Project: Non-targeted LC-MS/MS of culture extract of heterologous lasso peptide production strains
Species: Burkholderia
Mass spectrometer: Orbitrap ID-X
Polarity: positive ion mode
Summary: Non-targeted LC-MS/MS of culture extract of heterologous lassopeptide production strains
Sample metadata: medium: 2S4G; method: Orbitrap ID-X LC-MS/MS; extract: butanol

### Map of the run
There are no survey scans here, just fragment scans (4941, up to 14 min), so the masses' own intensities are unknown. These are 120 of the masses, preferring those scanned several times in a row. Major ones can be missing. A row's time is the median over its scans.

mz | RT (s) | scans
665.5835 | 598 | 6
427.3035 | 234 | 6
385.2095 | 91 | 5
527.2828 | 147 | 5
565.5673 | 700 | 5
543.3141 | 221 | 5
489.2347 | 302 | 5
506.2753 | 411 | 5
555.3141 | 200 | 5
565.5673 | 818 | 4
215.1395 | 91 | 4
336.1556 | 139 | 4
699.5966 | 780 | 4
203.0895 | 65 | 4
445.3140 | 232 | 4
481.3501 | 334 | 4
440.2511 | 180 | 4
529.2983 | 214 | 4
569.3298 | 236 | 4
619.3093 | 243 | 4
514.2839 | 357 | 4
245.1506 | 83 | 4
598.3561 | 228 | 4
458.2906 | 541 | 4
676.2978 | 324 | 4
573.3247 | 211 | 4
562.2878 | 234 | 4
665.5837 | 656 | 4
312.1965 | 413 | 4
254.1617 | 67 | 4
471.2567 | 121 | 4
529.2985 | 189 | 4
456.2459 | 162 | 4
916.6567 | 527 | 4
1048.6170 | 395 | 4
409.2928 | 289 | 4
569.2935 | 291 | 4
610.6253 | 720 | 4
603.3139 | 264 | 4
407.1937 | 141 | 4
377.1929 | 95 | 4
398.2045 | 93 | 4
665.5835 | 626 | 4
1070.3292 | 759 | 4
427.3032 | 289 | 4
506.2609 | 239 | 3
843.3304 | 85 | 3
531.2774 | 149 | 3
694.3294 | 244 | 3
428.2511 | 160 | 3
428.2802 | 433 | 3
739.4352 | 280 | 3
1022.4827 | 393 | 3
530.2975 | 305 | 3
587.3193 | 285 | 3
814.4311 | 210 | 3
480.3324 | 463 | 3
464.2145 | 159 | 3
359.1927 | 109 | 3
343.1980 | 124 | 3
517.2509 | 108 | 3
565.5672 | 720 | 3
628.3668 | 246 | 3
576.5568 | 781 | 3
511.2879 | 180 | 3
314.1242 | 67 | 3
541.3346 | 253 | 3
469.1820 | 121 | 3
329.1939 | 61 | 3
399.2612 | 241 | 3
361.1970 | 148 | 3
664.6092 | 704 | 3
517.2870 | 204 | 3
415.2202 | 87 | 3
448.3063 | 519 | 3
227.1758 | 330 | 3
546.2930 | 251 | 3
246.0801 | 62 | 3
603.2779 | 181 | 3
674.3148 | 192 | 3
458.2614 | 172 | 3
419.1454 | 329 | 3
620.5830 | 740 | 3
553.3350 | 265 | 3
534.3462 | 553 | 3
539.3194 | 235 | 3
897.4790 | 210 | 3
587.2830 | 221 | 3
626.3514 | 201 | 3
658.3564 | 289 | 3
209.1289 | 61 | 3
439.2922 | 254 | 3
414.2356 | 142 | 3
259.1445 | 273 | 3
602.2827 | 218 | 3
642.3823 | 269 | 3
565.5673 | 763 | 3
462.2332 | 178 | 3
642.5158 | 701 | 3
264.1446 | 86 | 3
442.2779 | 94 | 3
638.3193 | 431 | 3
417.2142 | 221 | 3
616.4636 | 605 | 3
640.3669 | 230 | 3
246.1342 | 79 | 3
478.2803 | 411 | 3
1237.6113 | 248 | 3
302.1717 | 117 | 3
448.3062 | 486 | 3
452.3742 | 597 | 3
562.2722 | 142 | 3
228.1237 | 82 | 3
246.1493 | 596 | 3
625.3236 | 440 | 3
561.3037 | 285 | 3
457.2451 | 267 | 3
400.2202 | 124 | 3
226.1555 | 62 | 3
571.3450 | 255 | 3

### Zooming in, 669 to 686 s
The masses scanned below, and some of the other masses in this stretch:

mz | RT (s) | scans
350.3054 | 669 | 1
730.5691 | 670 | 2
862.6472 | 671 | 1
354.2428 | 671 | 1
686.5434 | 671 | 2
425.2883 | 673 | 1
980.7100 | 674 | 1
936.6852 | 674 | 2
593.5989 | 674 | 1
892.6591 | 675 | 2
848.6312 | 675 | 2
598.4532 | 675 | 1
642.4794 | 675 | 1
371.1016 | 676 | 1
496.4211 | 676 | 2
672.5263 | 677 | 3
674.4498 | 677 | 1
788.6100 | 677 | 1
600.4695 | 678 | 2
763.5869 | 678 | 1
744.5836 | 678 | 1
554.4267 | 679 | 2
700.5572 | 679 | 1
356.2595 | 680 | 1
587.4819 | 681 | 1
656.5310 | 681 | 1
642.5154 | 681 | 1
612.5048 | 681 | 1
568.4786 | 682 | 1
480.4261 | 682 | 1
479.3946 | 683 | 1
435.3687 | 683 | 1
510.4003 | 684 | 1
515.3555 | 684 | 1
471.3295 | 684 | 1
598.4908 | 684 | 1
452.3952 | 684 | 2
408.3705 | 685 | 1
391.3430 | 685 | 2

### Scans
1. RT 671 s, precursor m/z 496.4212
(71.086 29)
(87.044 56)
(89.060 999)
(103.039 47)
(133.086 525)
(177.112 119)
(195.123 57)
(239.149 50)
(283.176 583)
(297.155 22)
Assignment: Likely formula C26H54O7 ([M+NH4]+, ion C26H58NO7+). Class: Organooxygen compounds.
Fragment ions:
  m/z 87.044 C4H7O2+
  m/z 103.039 C4H7O3+
  m/z 195.123 C8H19O5+
  m/z 239.149 C10H23O6+
  m/z 283.176 C12H27O7+

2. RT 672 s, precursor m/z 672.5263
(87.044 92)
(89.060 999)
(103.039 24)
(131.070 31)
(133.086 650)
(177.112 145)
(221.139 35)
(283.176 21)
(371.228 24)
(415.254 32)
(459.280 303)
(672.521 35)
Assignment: Likely formula C34H70O11 ([M+NH4]+, ion C34H74NO11+).
Fragment ions:
  m/z 87.044 C4H7O2+
  m/z 89.060 C4H9O2+
  m/z 133.086 C6H13O3+
  m/z 177.112 C8H17O4+
  m/z 459.280 C20H43O11+
  m/z 672.521 precursor
Candidates for C34H70O11 [M+NH4]+, with the chance of each:
  CCCCCCCCCCCCCCOCCOCCOCCOCCOCCOCCOCCOCCOCCOCCO (0.28)
  CCCCCCCCCCCCC(C)OCCOCCOCCOCCOCCOCCOCCOCCOCCOCCO (in silico) (0.05)
  none of these (0.67)

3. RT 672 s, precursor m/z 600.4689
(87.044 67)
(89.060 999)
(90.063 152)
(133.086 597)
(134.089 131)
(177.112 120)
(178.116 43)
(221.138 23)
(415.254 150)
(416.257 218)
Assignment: [M+NH4]+ of C30H62O10; probably Polidocanol, CCCCCCCCCCCCOCCOCCOCCOCCOCCOCCOCCOCCOCCO or a near isomer.
Fragment ions:
  m/z 87.044 C4H7O2+
  m/z 89.060 C4H9O2+
  m/z 133.086 C6H13O3+
  m/z 177.112 C8H17O4+
  m/z 415.254 C18H39O10+

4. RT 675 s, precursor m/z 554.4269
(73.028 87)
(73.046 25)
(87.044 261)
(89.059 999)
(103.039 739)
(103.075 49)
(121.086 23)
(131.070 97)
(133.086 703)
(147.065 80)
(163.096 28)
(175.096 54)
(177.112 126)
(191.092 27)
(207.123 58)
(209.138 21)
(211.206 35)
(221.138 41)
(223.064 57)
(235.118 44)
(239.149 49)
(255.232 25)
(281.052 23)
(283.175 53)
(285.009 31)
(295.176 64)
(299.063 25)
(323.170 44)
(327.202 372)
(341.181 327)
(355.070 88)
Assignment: Likely formula C28H56O9 ([M+NH4]+, ion C28H60NO9+).
Fragment ions:
  m/z 73.028 C3H5O2+
  m/z 87.044 C4H7O2+
  m/z 89.059 C4H9O2+
  m/z 103.039 C4H7O3+
  m/z 103.075 C5H11O2+
  m/z 131.070 C6H11O3+
  m/z 133.086 C6H13O3+
  m/z 147.065 C6H11O4+
  m/z 175.096 C8H15O4+
  m/z 177.112 C8H17O4+
  m/z 207.123 C9H19O5+
  m/z 221.138 C10H21O5+
  m/z 235.118 C10H19O6+
  m/z 239.149 C10H23O6+
  m/z 283.175 C12H27O7+
  m/z 295.176 C13H27O7+
  m/z 327.202 C14H31O8+
  m/z 341.181 C14H29O9+

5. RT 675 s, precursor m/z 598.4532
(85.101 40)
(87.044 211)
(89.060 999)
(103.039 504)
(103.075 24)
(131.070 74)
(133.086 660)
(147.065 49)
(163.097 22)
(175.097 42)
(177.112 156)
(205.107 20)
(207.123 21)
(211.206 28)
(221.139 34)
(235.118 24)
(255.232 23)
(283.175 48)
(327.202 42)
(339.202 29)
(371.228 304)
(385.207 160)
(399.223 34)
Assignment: Likely formula C30H60O10 ([M+NH4]+, ion C30H64NO10+). Class: Carboxylic acids and derivatives.
Fragment ions:
  m/z 85.101 C6H13+
  m/z 87.044 C4H7O2+
  m/z 89.060 C4H9O2+
  m/z 103.039 C4H7O3+
  m/z 131.070 C6H11O3+
  m/z 133.086 C6H13O3+
  m/z 147.065 C6H11O4+
  m/z 175.097 C8H15O4+
  m/z 177.112 C8H17O4+
  m/z 283.175 C12H27O7+
  m/z 327.202 C14H31O8+
  m/z 371.228 C16H35O9+
  m/z 385.207 C16H33O10+

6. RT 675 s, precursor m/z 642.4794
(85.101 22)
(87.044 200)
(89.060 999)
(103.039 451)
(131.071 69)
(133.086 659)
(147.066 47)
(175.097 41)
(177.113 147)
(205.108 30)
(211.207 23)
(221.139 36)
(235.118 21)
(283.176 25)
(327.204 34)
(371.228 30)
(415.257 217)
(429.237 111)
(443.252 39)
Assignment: Likely formula C32H64O11 ([M+NH4]+, ion C32H68NO11+).
Fragment ions:
  m/z 87.044 C4H7O2+
  m/z 89.060 C4H9O2+
  m/z 103.039 C4H7O3+
  m/z 131.071 C6H11O3+
  m/z 133.086 C6H13O3+
  m/z 147.066 C6H11O4+
  m/z 175.097 C8H15O4+
  m/z 177.113 C8H17O4+
Candidates for C32H64O11 [M+NH4]+, with the chance of each:
  CCCCCCCCCCCCCCOC(=O)COCCOCCOCCOCCOCCOCCOCCOCCO (in silico) (0.10)
  CCCCCCCCCCOCCOCCOCCOCCOCCOCCOCCOCCOCC(=O)OC(C)(C)C (0.04)
  none of these (0.86)

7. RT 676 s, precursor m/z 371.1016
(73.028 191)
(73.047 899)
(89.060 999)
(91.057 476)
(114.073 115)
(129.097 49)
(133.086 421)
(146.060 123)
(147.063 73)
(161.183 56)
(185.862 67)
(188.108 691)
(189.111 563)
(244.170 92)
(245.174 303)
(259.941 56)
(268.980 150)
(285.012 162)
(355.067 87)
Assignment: Small ions: 133.086 C6H13O3+, 89.060 C4H9O2+, 73.028 C3H5O2+. Possible markers: 133.086 (polyethylene glycol unit), 89.060 (polyethylene glycol unit). No confident formula. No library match.

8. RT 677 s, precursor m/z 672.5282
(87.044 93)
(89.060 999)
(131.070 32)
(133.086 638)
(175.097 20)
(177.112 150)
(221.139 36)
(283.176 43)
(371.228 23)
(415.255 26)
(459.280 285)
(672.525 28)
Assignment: Likely formula C34H70O11 ([M+NH4]+, ion C34H74NO11+).
Fragment ions:
  m/z 87.044 C4H7O2+
  m/z 89.060 C4H9O2+
  m/z 133.086 C6H13O3+
  m/z 177.112 C8H17O4+
  m/z 283.176 C12H27O7+
  m/z 459.280 C20H43O11+
  m/z 672.525 precursor
Candidates for C34H70O11 [M+NH4]+, with the chance of each:
  CCCCCCCCCCCCCCOCCOCCOCCOCCOCCOCCOCCOCCOCCOCCO (0.28)
  CCCCCCCCCCCCC(C)OCCOCCOCCOCCOCCOCCOCCOCCOCCOCCO (in silico) (0.05)
  none of these (0.67)

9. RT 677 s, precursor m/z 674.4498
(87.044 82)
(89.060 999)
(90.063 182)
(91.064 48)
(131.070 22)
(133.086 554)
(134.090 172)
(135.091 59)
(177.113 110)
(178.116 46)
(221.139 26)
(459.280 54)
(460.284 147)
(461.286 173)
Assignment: Tentatively Monensin B, COC(C(C)C(=O)O)C(C)C1OC2(CCC(C)(C3CCC(C)(C4OC(C5OC(O)(CO)C(C)CC5C)CC4C)O3)O2)CC(O)C1C or a related isomer (C35H60O11, [M+NH4]+). Class: Fatty Acyls.
Fragment ions:
  m/z 87.044 C4H7O2+
  m/z 89.060 C4H9O2+
  m/z 133.086 C6H13O3+
  m/z 177.113 C8H17O4+
  m/z 459.280 C20H43O11+
Candidates for C35H60O11 [M+NH4]+, with the chance of each:
  Monensin B, COC(C(C)C(=O)O)C(C)C1OC2(CCC(C)(C3CCC(C)(C4OC(C5OC(O)(CO)C(C)CC5C)CC4C)O3)O2)CC(O)C1C (0.13)
  none of these (0.87)

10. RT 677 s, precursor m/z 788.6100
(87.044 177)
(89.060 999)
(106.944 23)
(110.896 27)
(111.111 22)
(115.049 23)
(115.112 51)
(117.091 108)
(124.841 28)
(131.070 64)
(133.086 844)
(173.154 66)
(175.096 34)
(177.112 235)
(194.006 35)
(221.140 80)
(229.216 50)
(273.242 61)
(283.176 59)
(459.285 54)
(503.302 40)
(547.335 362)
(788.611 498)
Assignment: Tentatively CCCCCCCCCCCCCCCCOCCOCCOCCOCCOCCOCCOCCOCCOCCOCCOCCOCCO or a related isomer (C40H82O13, [M+NH4]+).
Fragment ions:
  m/z 87.044 C4H7O2+
  m/z 89.060 C4H9O2+
  m/z 115.112 C7H15O+
  m/z 117.091 C6H13O2+
  m/z 131.070 C6H11O3+
  m/z 133.086 C6H13O3+
  m/z 173.154 C10H21O2+
  m/z 177.112 C8H17O4+
  m/z 229.216 C14H29O2+
  m/z 273.242 C16H33O3+
  m/z 283.176 C12H27O7+
  m/z 547.335 C24H51O13+
  m/z 788.611 precursor
Candidates for C40H82O13 [M+NH4]+, with the chance of each:
  CCCCCCCCCCCCCCCCOCCOCCOCCOCCOCCOCCOCCOCCOCCOCCOCCOCCO (0.40)
  CCCCCCCCC(CCCCCC)COCCOCCOCCOCCOCCOCCOCCOCCOCCOCCOCCOCCO (0.05)
  CCCCCCCCCCCCC(CC)COCCOCCOCCOCCOCCOCCOCCOCCOCCOCCOCCOCCO (0.03)
  none of these (0.52)

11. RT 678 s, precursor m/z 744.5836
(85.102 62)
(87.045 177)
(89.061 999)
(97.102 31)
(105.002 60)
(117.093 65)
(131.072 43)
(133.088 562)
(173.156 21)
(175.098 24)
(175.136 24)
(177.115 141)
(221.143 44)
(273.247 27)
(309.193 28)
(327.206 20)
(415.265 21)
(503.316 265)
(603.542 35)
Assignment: Best ion formula, uncertain: C38H82NO12+.

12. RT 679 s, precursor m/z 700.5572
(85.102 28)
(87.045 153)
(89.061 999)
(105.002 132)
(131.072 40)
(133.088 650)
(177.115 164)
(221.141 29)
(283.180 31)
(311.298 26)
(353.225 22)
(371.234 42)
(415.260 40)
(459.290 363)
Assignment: Best ion formula, uncertain: C36H78NO11+.

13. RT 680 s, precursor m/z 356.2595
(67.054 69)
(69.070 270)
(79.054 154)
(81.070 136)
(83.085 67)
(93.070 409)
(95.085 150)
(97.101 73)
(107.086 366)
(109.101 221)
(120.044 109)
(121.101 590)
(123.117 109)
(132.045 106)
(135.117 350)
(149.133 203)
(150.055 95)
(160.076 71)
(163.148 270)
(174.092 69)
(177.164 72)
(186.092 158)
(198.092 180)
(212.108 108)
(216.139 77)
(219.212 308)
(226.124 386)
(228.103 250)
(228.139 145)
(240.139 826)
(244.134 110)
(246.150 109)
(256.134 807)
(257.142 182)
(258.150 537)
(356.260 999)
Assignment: Best ion formula, uncertain: C23H34NO2+.
Fragment ions:
  m/z 67.054 C5H7+
  m/z 69.070 C5H9+
  m/z 79.054 C6H7+
  m/z 81.070 C6H9+
  m/z 83.085 C6H11+
  m/z 93.070 C7H9+
  m/z 95.085 C7H11+
  m/z 97.101 C7H13+
  m/z 107.086 C8H11+
  m/z 109.101 C8H13+
  m/z 120.044 C7H6NO+
  m/z 121.101 C9H13+
  m/z 123.117 C9H15+
  m/z 132.045 C8H6NO+
  m/z 135.117 C10H15+
  m/z 149.133 C11H17+
  m/z 150.055 C8H8NO2+
  m/z 160.076 C10H10NO+
  m/z 163.148 C12H19+
  m/z 174.092 C11H12NO+
  m/z 177.164 C13H21+
  m/z 186.092 C12H12NO+
  m/z 198.092 C13H12NO+
  m/z 212.108 C14H14NO+
  m/z 216.139 C14H18NO+
  m/z 219.212 C16H27+
  m/z 226.124 C15H16NO+
  m/z 228.103 C14H14NO2+
  m/z 228.139 C15H18NO+
  m/z 240.139 C16H18NO+
  m/z 244.134 C15H18NO2+
  m/z 246.150 C15H20NO2+
  m/z 256.134 C16H18NO2+
  m/z 257.142 C16H19NO2+•
  m/z 258.150 C16H20NO2+
  m/z 356.260 precursor

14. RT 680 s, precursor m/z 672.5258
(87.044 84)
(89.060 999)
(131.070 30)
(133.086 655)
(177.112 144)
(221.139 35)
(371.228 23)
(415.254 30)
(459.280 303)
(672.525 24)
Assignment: Likely formula C34H70O11 ([M+NH4]+, ion C34H74NO11+). Class: Organooxygen compounds.
Fragment ions:
  m/z 87.044 C4H7O2+
  m/z 89.060 C4H9O2+
  m/z 133.086 C6H13O3+
  m/z 177.112 C8H17O4+
  m/z 459.280 C20H43O11+
  m/z 672.525 precursor
Candidates for C34H70O11 [M+NH4]+, with the chance of each:
  CCCCCCCCCCCCCCOCCOCCOCCOCCOCCOCCOCCOCCOCCOCCO (0.28)
  CCCCCCCCCCCCC(C)OCCOCCOCCOCCOCCOCCOCCOCCOCCOCCO (in silico) (0.05)
  none of these (0.67)

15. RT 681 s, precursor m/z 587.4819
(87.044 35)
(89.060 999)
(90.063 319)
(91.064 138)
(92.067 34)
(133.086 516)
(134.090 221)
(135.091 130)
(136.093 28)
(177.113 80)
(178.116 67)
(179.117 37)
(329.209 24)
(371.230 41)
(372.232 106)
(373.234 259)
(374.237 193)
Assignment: Small ions: 133.086 C6H13O3+, 89.060 C4H9O2+. Possible markers: 133.086 (polyethylene glycol unit), 89.060 (polyethylene glycol unit). No confident formula. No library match.

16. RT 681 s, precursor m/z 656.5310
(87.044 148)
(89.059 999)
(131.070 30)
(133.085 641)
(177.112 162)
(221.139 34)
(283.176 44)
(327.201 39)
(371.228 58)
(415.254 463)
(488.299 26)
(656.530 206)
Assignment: Likely formula C34H70O10 ([M+NH4]+, ion C34H74NO10+).
Fragment ions:
  m/z 87.044 C4H7O2+
  m/z 283.176 C12H27O7+
  m/z 371.228 C16H35O9+
  m/z 415.254 C18H39O10+
  m/z 656.530 precursor
Candidates for C34H70O10 [M+NH4]+, with the chance of each:
  CCCCCCCCCCCCCCCCOCCOCCOCCOCCOCCOCCOCCOCCOCCO (0.36)
  none of these (0.64)

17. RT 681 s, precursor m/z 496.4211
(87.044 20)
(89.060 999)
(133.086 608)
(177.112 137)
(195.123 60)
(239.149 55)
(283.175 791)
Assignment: Likely formula C26H54O7 ([M+NH4]+, ion C26H58NO7+).
Fragment ions:
  m/z 195.123 C8H19O5+
  m/z 239.149 C10H23O6+
  m/z 283.175 C12H27O7+

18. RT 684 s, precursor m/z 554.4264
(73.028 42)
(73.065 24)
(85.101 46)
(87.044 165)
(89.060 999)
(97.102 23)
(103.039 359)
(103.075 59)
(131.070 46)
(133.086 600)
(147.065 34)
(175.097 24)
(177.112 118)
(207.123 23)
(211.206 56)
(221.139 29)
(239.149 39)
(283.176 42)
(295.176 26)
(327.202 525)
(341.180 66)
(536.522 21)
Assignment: Likely formula C28H56O9 ([M+NH4]+, ion C28H60NO9+).
Fragment ions:
  m/z 73.028 C3H5O2+
  m/z 85.101 C6H13+
  m/z 87.044 C4H7O2+
  m/z 89.060 C4H9O2+
  m/z 103.039 C4H7O3+
  m/z 103.075 C5H11O2+
  m/z 131.070 C6H11O3+
  m/z 133.086 C6H13O3+
  m/z 177.112 C8H17O4+
  m/z 211.206 C14H27O+
  m/z 283.176 C12H27O7+
  m/z 327.202 C14H31O8+
  m/z 341.180 C14H29O9+

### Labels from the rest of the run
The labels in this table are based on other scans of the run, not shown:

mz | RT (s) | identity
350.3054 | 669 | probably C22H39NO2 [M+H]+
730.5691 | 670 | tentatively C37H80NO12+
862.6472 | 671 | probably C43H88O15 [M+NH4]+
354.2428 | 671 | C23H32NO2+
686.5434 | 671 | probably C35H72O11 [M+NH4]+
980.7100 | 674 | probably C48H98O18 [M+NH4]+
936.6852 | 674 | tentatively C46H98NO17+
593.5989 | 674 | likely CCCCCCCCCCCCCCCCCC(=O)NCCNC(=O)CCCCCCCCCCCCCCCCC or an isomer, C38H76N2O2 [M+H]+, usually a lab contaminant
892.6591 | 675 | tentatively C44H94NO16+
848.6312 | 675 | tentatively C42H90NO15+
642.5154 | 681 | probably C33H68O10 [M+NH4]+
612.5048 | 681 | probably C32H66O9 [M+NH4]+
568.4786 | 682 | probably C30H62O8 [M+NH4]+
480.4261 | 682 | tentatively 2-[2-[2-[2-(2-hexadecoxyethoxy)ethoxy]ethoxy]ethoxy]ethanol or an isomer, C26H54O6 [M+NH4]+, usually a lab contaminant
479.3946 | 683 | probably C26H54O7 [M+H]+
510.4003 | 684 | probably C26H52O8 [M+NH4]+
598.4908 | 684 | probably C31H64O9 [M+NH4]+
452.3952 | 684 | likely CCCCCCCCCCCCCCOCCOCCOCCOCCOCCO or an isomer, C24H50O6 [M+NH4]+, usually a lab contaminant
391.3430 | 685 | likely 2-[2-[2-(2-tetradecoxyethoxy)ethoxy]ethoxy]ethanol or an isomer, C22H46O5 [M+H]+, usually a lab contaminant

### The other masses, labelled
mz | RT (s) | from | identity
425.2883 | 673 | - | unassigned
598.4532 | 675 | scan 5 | probably C30H60O10 [M+NH4]+
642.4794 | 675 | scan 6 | probably C32H64O11 [M+NH4]+
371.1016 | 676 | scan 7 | unassigned
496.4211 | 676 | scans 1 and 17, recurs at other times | probably C26H54O7 [M+NH4]+ (perhaps background, or a peak's tail)
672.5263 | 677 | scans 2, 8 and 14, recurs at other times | probably C34H70O11 [M+NH4]+ (perhaps background, or a peak's tail)
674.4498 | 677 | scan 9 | tentatively Monensin B or an isomer, C35H60O11 [M+NH4]+
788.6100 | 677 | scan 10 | tentatively CCCCCCCCCCCCCCCCOCCOCCOCCOCCOCCOCCOCCOCCOCCOCCOCCOCCO or an isomer, C40H82O13 [M+NH4]+, usually a lab contaminant
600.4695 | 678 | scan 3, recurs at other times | likely Polidocanol or an isomer, C30H62O10 [M+NH4]+, usually a lab contaminant (perhaps background, or a peak's tail)
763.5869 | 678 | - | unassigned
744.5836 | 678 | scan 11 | tentatively C38H82NO12+
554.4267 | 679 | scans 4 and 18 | probably C28H56O9 [M+NH4]+
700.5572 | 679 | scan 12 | tentatively C36H78NO11+
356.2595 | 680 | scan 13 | tentatively C23H34NO2+
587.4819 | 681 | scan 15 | unassigned
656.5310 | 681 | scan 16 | probably C34H70O10 [M+NH4]+
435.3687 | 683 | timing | probably [M+H]+ of the molecule that gives 452.3952 (likely CCCCCCCCCCCCCCOCCOCCOCCOCCOCCO or an isomer), usually a lab contaminant
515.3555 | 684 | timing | probably [M+Na]+ of the molecule that gives 510.4003 (C26H52O8)
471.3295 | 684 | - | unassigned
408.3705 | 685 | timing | probably [M+NH4]+ of the molecule that gives 391.3430 (C22H46O5), usually a lab contaminant

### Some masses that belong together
- At 684 s, 2 masses probably come from one molecule, C26H52O8: 510.4003 [M+NH4]+ and 515.3555 [M+Na]+.
- At 684 s, 2 masses probably come from one molecule, likely CCCCCCCCCCCCCCOCCOCCOCCOCCOCCO or an isomer (C24H50O6), usually a lab contaminant: 452.3952 [M+NH4]+ and 435.3687 [M+H]+.
- At 685 s, 2 masses probably come from one molecule, likely 2-[2-[2-(2-tetradecoxyethoxy)ethoxy]ethoxy]ethanol or an isomer (C22H46O5), usually a lab contaminant: 391.3430 [M+H]+ and 408.3705 [M+NH4]+.